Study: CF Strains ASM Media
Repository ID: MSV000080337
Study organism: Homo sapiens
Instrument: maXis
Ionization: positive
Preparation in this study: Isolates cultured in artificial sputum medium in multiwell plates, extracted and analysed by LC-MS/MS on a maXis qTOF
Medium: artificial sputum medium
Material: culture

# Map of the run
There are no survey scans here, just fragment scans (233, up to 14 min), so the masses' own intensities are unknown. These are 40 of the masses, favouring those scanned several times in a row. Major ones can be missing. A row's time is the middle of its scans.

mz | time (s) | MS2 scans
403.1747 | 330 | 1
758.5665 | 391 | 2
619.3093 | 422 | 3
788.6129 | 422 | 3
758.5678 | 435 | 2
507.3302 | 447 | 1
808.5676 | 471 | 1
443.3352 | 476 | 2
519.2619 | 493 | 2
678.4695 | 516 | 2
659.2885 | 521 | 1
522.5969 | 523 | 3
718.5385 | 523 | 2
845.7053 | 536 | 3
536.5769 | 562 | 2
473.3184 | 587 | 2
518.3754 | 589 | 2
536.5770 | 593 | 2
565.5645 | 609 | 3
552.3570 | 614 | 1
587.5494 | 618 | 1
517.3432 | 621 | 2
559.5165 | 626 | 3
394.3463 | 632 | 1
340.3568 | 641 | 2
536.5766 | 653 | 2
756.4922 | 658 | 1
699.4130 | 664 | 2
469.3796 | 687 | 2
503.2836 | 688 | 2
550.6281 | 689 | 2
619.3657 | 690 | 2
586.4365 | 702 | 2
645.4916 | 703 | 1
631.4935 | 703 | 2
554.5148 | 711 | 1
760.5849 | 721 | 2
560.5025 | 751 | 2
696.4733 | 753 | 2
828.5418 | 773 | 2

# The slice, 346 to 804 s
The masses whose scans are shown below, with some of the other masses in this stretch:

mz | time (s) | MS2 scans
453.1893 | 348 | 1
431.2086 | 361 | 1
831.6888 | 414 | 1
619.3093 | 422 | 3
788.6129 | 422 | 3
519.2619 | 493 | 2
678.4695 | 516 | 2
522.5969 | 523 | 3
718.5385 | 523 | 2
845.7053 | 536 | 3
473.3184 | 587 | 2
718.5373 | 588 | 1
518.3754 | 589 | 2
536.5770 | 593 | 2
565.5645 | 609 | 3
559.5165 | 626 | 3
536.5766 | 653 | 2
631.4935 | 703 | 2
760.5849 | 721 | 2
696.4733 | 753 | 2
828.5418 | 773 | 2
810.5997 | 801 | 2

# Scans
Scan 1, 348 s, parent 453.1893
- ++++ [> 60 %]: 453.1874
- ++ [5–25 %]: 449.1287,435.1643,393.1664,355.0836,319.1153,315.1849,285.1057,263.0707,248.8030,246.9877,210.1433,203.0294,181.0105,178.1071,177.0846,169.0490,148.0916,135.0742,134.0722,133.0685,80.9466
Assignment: Tentative composition C24H30NaO7+. Another ion of the same compound would help confirm this.

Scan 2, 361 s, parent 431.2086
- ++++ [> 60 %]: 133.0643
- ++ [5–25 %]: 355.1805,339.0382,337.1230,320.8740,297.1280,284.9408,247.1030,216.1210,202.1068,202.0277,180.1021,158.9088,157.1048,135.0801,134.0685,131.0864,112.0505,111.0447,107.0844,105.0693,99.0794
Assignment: Tentative composition C24H31O7+. A better scan would help confirm this. Confidence 0.60.
Peak assignments: 297.1280: C22H17O+; 135.0801: C9H11O+; 133.0643: C9H9O+; 131.0864: C10H11+; 111.0447: C6H7O2+; 107.0844: C8H11+; 105.0693: C8H9+; 99.0794: C6H11O+

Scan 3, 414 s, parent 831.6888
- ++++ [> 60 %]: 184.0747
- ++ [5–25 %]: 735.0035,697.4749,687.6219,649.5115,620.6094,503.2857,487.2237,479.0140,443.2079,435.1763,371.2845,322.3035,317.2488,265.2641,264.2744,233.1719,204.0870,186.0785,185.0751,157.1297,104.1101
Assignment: Tentative composition C47H96N2O7P+. A better scan would help confirm this. Confidence 0.71.
Peak assignments: 649.5115: C36H74O7P+; 620.6094: C44H78N+; 317.2488: C21H33O2+; 265.2641: C17H33N2+

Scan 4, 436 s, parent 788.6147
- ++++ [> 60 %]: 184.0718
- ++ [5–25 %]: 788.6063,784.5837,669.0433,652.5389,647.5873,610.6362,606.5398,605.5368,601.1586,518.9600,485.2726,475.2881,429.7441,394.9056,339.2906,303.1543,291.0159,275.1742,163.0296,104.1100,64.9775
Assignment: Fragments are those of a phosphatidylcholine. Mass fits PC 36:1, C44H86NO8P, as [M+H]+. Only the total of carbons and double bonds is known.
Peak assignments: 652.5389: C39H75NO4P+; 339.2906: C21H39O3+; 303.1543: C11H28O7P+; 184.0718: C5H15NO4P+

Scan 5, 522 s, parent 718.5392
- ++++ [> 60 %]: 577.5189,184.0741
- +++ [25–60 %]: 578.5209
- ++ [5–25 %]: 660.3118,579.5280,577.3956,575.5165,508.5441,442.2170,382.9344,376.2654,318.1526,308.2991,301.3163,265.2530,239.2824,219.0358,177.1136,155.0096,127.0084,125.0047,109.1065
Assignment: The ion is C39H77NO8P+. Confidence 1.00. Class: Glycerophospholipids.
Peak assignments: 577.5189: C37H69O4+; 575.5165: C34H72O4P+; 508.5441: C34H70NO+; 376.2654: C26H34NO+; 265.2530: C18H33O+; 184.0741: C5H15NO4P+; 155.0096: C3H8O5P+

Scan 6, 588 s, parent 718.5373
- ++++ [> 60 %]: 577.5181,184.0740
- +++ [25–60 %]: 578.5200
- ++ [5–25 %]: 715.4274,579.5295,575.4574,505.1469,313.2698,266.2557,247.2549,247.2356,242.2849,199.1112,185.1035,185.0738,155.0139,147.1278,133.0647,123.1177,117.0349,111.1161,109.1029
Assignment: The ion is C39H77NO8P+. Confidence 0.98. Class: Glycerophospholipids.
Peak assignments: 577.5181: C37H69O4+; 575.4574: C36H64O3P+; 242.2849: C16H36N+; 199.1112: C14H15O+; 184.0740: C5H15NO4P+; 133.0647: C9H9O+; 123.1177: C9H15+; 117.0349: C8H5O+; 111.1161: C8H15+

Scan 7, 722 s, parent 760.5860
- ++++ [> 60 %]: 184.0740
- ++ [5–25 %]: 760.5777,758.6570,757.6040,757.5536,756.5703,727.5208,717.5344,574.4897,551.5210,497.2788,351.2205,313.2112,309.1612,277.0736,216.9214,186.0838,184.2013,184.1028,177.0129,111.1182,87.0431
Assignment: Lipid: PC 34:1 (C42H82NO8P, [M+H]+).
Peak assignments: 760.5777: precursor; 551.5210: C39H67O+; 313.2112: C14H34O5P+; 309.1612: C17H26O3P+; 184.0740: C5H15NO4P+; 111.1182: C8H15+; 87.0431: C4H7O2+

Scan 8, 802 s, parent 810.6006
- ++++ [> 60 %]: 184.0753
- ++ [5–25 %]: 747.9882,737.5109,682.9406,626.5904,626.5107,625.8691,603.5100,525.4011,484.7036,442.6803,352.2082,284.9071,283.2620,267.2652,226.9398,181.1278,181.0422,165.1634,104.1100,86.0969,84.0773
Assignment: phosphatidylcholine; PC 38:4; C46H84NO8P; [M+H]+.
Peak assignments: 737.5109: C42H74O8P+; 626.5904: C42H76NO2+; 603.5100: C35H72O5P+; 352.2082: C26H26N+; 283.2620: C18H35O2+; 184.0753: C12H10NO+; 165.1634: C12H21+; 86.0969: C5H12N+

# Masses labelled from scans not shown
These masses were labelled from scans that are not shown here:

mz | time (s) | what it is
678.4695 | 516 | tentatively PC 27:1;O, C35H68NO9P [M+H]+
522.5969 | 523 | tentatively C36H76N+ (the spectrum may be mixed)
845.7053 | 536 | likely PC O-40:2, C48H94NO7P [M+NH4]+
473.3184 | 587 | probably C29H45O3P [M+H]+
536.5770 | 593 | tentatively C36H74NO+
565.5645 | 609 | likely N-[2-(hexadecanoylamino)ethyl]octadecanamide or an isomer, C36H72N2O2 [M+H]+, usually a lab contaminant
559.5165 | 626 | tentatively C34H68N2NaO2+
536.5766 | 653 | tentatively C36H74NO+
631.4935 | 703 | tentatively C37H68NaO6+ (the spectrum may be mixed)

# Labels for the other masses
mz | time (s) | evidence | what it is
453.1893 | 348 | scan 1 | tentatively C24H30NaO7+
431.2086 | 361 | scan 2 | tentatively C24H31O7+
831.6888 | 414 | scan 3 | tentatively C47H96N2O7P+
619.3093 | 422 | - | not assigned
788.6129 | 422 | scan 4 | PC 36:1, C44H86NO8P [M+H]+
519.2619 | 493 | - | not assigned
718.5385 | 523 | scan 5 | C39H77NO8P+
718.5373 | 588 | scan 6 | C39H77NO8P+
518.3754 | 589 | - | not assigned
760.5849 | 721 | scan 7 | PC 34:1, C42H82NO8P [M+H]+
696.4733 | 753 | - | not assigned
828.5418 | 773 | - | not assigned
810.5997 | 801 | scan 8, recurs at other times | PC 38:4, C46H84NO8P [M+H]+ (perhaps background, or a peak's tail)